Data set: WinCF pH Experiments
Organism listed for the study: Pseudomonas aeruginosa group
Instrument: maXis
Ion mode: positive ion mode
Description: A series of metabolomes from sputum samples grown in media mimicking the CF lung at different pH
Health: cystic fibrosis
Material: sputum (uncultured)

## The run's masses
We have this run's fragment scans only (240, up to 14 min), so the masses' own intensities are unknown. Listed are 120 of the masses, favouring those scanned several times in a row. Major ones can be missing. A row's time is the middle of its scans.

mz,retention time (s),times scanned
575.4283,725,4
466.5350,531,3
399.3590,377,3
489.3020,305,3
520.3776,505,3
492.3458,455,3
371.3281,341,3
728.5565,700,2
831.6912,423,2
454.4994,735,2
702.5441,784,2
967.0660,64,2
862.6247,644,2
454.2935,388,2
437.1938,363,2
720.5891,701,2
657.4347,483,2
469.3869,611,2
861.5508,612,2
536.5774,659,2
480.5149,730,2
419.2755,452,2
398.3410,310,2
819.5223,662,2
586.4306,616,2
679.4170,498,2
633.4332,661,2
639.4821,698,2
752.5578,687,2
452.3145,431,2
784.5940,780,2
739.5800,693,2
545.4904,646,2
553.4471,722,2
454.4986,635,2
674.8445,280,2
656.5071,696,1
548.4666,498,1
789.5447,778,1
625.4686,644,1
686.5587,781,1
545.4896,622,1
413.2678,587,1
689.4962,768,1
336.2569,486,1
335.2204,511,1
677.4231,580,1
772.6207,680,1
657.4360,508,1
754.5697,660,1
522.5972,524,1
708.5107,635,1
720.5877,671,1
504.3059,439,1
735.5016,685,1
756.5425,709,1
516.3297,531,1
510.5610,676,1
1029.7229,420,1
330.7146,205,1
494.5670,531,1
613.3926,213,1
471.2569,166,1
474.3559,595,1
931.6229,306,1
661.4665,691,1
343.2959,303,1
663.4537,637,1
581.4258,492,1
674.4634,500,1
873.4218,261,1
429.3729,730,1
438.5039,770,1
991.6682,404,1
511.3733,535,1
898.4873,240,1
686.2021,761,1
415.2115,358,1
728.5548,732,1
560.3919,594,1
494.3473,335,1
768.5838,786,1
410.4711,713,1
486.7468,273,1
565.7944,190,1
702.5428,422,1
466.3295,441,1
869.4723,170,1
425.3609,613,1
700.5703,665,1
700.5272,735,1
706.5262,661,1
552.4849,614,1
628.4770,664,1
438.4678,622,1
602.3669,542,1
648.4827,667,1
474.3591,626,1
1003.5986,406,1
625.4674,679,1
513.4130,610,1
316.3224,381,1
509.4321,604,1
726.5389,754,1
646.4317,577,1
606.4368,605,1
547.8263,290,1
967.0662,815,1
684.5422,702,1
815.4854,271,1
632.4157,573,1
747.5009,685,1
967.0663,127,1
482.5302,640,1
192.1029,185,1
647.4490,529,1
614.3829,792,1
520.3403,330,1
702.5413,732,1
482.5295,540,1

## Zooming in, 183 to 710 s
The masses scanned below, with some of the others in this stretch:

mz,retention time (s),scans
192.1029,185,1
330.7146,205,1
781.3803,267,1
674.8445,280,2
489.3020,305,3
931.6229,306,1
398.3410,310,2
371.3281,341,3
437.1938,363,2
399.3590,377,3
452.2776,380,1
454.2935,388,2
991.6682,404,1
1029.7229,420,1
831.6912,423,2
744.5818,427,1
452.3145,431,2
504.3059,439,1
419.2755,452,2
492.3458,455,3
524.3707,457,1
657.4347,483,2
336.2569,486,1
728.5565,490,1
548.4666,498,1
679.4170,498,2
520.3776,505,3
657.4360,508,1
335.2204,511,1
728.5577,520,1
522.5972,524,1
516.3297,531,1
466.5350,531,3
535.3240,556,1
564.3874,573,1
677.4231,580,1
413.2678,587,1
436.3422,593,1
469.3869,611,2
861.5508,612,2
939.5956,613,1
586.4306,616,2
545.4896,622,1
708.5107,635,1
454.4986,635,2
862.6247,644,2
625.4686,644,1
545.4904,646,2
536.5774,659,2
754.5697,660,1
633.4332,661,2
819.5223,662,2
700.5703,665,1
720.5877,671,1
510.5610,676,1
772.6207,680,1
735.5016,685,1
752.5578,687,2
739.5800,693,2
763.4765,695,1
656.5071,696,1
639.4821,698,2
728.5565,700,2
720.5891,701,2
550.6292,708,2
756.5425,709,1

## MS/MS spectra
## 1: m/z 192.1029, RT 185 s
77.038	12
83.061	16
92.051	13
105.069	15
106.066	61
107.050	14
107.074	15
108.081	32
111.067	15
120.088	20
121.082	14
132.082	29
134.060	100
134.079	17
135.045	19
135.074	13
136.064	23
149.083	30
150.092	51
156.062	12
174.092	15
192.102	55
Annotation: Tentative composition C11H14NO2+.

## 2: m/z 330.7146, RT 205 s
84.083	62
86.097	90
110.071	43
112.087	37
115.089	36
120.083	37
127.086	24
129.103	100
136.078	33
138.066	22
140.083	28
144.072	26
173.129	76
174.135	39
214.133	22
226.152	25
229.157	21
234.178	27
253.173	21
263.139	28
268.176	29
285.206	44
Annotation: By mass alone: 110.071 C5H8N3+, 86.097 C5H12N+. Possible markers: 110.071 (histidine immonium), 86.097 (leucine or isoleucine immonium). Formula: undetermined. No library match.

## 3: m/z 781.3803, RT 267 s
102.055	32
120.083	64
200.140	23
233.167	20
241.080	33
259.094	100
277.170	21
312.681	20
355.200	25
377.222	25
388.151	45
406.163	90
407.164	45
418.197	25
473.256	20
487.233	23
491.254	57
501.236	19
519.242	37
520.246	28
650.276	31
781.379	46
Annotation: By mass alone: 102.055 C4H8NO2+. Formula: undetermined. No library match.

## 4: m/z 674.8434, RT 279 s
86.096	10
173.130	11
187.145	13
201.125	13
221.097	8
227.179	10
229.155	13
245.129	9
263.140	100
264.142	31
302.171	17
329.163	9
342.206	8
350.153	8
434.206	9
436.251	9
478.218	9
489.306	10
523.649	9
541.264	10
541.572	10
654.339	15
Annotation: By mass alone: 86.096 C5H12N+. Formula: undetermined. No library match.

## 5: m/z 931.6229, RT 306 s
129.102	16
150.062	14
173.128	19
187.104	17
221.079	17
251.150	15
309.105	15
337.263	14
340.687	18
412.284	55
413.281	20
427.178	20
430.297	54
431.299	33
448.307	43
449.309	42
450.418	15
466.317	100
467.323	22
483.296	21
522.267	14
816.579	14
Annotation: Composition C52H87N2O12+; not identified further. Class: Steroids and steroid derivatives.
Peak assignments:
  483.296 = C26H43O8+
  466.317 = C26H44NO6+
  449.309 = C23H45O8+
  448.307 = C26H42NO5+
  431.299 = C23H43O7+
  412.284 = C26H38NO3+
  337.263 = C23H33N2+
  251.150 = C11H23O6+
  173.128 = C8H17N2O2+
  129.102 = C6H13N2O+

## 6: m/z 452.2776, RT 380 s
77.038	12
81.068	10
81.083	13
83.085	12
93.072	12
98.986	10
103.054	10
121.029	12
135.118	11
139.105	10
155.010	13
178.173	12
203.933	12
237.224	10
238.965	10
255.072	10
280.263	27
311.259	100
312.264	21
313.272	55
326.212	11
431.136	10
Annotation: Level 3: LPE 16:1 | C21H42NO7P | [M+H]+.
Peak assignments:
  313.272 = C19H37O3+ (loss of C2H6NO4P)
  311.259 = C19H35O3+ (loss of C2H8NO4P)
  280.263 = C18H34NO+ (loss of C3H9O6P)
  155.010 = C3H8O5P+
  121.029 = C7H5O2+
  103.054 = C8H7+
  83.085 = C6H11+
  77.038 = C6H5+

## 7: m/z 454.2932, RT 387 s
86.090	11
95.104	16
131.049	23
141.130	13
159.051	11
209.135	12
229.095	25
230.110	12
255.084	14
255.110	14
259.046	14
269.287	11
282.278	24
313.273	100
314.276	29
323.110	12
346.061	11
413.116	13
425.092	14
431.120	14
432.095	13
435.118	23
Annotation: Lipid: LPE 16:0 (C21H44NO7P, [M+H]+).
Peak assignments:
  313.273 = C19H37O3+ (loss of C2H8NO4P)
  282.278 = C18H36NO+ (loss of C3H9O6P)
  131.049 = C9H7O+

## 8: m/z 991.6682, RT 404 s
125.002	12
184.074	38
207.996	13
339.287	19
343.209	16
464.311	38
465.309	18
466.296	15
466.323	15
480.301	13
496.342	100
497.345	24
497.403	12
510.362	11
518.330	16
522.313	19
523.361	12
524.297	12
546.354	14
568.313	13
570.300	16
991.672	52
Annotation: A weak lead: LPC 16:0, C24H50NO7P, [2M+H]+. This ion alone may not settle the call.
Peak assignments:
  991.672 = C48H101N2O14P2+ (precursor)
  570.300 = C25H49NO11P+
  466.296 = C29H40NO4+
  464.311 = C23H47NO6P+

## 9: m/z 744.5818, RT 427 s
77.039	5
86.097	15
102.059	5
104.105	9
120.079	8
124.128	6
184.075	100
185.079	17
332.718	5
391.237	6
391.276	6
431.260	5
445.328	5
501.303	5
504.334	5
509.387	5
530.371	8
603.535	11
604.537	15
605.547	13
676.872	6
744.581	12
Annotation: By mass alone: 86.097 C5H12N+, 77.039 C6H5+. Formula: undetermined. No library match.

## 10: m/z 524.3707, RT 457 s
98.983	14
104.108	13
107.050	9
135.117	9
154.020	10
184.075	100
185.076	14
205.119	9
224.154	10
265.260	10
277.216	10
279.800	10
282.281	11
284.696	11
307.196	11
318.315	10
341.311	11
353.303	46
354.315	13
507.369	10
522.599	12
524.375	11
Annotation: Level 3: LPC 18:0 | C26H54NO7P | [M+H]+.
Peak assignments:
  524.375 = C26H55NO7P+ (precursor)
  354.315 = C25H40N+
  353.303 = C22H41O3+
  277.216 = C18H29O2+
  135.117 = C10H15+

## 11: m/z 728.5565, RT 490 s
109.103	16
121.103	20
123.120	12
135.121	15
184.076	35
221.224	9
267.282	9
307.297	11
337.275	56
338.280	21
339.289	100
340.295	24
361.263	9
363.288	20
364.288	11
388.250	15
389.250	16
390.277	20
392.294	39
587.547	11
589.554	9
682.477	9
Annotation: Composition C41H79NO7P+; not identified further.
Peak assignments:
  589.554 = C39H73O3+ (loss of C2H6NO4P)
  388.250 = C23H34NO4+
  363.288 = C23H39O3+
  339.289 = C21H39O3+
  337.275 = C21H37O3+
  184.076 = C12H10NO+

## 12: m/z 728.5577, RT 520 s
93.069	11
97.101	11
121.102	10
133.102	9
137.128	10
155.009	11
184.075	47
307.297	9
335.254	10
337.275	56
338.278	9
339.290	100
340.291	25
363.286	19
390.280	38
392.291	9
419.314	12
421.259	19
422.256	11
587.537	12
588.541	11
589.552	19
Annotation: Composition C41H79NO7P+; not identified further. Class: Glycerophospholipids.
Peak assignments:
  589.552 = C39H73O3+ (loss of C2H6NO4P)
  587.537 = C39H71O3+ (loss of C2H8NO4P)
  419.314 = C26H43O4+
  392.291 = C20H43NO4P+
  390.280 = C27H36NO+
  339.290 = C21H39O3+
  337.275 = C21H37O3+
  184.075 = C12H10NO+
  155.009 = C3H8O5P+
  121.102 = C9H13+
  97.101 = C7H13+
  93.069 = C7H9+

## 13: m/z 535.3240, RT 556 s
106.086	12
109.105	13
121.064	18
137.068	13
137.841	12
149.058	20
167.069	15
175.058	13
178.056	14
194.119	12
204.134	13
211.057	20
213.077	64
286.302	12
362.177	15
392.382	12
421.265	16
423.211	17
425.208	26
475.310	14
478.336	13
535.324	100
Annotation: By mass alone: 106.086 C4H12NO2+. Formula: undetermined. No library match.

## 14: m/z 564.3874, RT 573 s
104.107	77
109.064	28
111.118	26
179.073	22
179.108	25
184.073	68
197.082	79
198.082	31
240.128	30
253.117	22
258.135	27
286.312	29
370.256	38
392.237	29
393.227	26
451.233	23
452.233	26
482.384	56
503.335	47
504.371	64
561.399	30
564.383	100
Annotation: By mass alone: 111.118 C8H15+, 104.107 C5H14NO+. Possible markers: 104.107 (choline). Formula: undetermined. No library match.

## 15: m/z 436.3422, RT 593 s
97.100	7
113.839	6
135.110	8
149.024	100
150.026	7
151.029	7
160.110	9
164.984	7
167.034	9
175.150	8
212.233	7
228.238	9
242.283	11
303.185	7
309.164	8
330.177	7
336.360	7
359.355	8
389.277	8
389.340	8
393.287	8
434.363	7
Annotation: Composition C26H46NO4+; not identified further. Class: Benzene and substituted derivatives.
Peak assignments:
  336.360 = C23H46N+ (loss of C3O4)
  242.283 = C16H36N+ (loss of C10H10O4)
  167.034 = C8H7O4+
  149.024 = C8H5O3+

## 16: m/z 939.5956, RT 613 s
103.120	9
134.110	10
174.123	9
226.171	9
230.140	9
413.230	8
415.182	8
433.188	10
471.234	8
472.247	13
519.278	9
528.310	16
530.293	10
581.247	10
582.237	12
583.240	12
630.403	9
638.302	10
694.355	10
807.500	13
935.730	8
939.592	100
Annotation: Tentative composition C56H84NaO10+. The call may need more than this one scan.

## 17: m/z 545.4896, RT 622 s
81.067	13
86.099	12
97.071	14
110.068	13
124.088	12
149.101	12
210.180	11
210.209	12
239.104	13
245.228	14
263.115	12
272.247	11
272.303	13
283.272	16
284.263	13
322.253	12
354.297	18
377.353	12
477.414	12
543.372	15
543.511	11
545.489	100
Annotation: Tentative composition C34H66NaO3+. This ion alone may not settle the call. Much of the strong signal is not assigned to this ion.

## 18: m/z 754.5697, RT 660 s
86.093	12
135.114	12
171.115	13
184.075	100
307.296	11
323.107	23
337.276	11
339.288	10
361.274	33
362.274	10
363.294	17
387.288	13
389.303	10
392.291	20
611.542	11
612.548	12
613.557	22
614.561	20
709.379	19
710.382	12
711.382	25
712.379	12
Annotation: Tentative formulas, best first: C41H82NNaO7P+ 0.14. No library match.

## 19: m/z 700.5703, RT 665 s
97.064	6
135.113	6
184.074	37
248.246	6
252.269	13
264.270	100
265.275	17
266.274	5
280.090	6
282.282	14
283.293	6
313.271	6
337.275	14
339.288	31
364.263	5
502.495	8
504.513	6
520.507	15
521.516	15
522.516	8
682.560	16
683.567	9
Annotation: HexCer 18:1;O2/16:0, C40H77NO8, [M+H]+; hexosylceramide by its class-specific fragments.
Peak assignments:
  682.560 = C40H76NO7+ (loss of H2O)
  520.507 = C34H66NO2+ (loss of C6H12O6)
  504.513 = C34H66NO+ (loss of C6H12O7)
  502.495 = C34H64NO+ (loss of C6H14O7)
  364.263 = C25H34NO+
  339.288 = C21H39O3+
  313.271 = C19H37O3+
  264.270 = C18H34N+
  252.269 = C17H34N+
  97.064 = C6H9O+

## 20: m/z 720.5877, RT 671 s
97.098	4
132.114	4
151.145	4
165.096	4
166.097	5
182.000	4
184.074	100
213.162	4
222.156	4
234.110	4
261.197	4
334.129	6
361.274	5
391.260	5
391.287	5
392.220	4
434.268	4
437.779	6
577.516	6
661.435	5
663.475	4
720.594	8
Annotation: Lipid: PC O-32:0 (C40H82NO7P, [M+H]+). Only the total of carbons and double bonds is known.
Peak assignments:
  720.594 = C40H83NO7P+ (precursor)
  577.516 = C37H69O4+
  391.260 = C20H40O5P+
  361.274 = C23H37O3+
  184.074 = C5H15NO4P+

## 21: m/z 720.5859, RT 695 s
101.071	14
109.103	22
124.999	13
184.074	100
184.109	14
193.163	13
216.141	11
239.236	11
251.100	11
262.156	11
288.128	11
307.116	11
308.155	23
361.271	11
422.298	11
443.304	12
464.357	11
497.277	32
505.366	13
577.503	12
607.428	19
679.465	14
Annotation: ether phosphatidylcholine; PC O-32:0; C40H82NO7P; [M+H]+.
Peak assignments:
  505.366 = C27H54O6P+
  361.271 = C23H37O3+
  262.156 = C12H25NO3P+
  239.236 = C16H31O+
  184.109 = C6H19NO3P+
  124.999 = C2H6O4P+

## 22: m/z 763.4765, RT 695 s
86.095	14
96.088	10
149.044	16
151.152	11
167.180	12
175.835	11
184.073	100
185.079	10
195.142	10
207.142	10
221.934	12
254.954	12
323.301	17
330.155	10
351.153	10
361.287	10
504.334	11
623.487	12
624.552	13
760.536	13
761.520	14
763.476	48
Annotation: By mass alone: 167.180 C12H23+. Formula: undetermined. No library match.

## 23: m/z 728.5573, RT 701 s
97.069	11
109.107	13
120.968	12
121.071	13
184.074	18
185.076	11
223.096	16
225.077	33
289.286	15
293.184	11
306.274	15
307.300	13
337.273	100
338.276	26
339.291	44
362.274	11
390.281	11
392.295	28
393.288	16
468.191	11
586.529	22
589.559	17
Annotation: Composition C41H79NO7P+; not identified further. Class: Glycerophospholipids.
Peak assignments:
  586.529 = C35H73NO3P+ (loss of C6H6O4)
  393.288 = C23H39NO4+•
  392.295 = C27H38NO+
  390.281 = C27H36NO+
  337.273 = C21H37O3+
  307.300 = C21H39O+
  223.096 = C12H15O4+
  184.074 = C5H15NO4P+
  120.968 = C2H2O4P+

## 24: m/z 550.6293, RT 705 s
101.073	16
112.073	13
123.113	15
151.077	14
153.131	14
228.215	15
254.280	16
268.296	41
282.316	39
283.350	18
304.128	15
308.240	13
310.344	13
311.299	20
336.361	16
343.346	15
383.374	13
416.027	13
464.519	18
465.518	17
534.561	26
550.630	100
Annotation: Tentative composition C38H80N+. Much of the strong signal is not assigned to this ion.

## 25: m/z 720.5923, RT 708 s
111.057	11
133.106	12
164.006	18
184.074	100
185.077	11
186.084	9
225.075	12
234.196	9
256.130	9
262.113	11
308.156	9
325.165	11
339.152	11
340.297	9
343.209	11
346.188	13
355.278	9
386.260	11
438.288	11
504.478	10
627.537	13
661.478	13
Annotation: Lipid: PC O-32:0 (C40H82NO7P, [M+H]+). Sum composition; the individual chains are not resolved.
Peak assignments:
  256.130 = C9H23NO5P+
  184.074 = C5H15NO4P+

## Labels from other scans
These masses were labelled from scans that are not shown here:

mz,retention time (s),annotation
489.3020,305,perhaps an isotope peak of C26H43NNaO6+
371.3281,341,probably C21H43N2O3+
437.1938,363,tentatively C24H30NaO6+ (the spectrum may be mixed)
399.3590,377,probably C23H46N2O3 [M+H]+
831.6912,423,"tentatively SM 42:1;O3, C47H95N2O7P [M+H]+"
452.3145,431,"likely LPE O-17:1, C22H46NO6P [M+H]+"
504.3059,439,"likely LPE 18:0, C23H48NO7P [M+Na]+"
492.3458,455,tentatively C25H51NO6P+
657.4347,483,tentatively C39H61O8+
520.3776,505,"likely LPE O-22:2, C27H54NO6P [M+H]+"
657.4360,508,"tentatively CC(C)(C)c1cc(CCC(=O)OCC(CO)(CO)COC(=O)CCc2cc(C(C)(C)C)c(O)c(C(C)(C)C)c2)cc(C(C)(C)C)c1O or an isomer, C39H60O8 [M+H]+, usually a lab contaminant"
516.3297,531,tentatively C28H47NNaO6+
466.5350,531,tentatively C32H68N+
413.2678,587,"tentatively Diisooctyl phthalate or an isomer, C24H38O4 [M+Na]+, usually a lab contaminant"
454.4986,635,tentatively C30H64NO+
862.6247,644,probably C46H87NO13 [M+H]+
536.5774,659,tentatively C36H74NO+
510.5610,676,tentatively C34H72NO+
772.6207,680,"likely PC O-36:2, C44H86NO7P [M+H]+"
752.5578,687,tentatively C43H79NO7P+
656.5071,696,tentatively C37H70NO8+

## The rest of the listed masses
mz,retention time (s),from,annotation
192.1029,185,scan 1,tentatively C11H14NO2+
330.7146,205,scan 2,unknown
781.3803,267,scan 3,unknown
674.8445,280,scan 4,unknown
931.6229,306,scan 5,C52H87N2O12+
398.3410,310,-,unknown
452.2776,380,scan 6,"LPE 16:1, C21H42NO7P [M+H]+"
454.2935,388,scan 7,"LPE 16:0, C21H44NO7P [M+H]+"
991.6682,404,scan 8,"tentatively LPC 16:0, C24H50NO7P [2M+H]+"
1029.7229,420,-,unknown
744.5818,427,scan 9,unknown
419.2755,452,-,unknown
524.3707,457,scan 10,"LPC 18:0, C26H54NO7P [M+H]+"
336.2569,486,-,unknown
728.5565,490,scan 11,C41H79NO7P+
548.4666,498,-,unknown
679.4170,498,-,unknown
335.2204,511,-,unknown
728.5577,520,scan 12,C41H79NO7P+
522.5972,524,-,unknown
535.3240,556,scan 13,unknown
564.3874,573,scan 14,unknown
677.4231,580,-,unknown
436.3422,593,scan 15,C26H46NO4+
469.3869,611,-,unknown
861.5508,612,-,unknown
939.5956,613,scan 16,tentatively C56H84NaO10+
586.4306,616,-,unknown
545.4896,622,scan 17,tentatively C34H66NaO3+ (the spectrum may be mixed)
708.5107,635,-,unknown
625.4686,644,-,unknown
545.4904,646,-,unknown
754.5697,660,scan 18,unknown
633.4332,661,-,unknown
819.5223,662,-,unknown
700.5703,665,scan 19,"HexCer 18:1;O2/16:0, C40H77NO8 [M+H]+"
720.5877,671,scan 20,"PC O-32:0, C40H82NO7P [M+H]+"
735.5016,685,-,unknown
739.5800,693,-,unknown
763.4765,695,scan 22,unknown
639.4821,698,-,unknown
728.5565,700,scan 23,C41H79NO7P+
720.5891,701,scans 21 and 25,"PC O-32:0, C40H82NO7P [M+H]+"
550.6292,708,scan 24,tentatively C38H80N+ (the spectrum may be mixed)
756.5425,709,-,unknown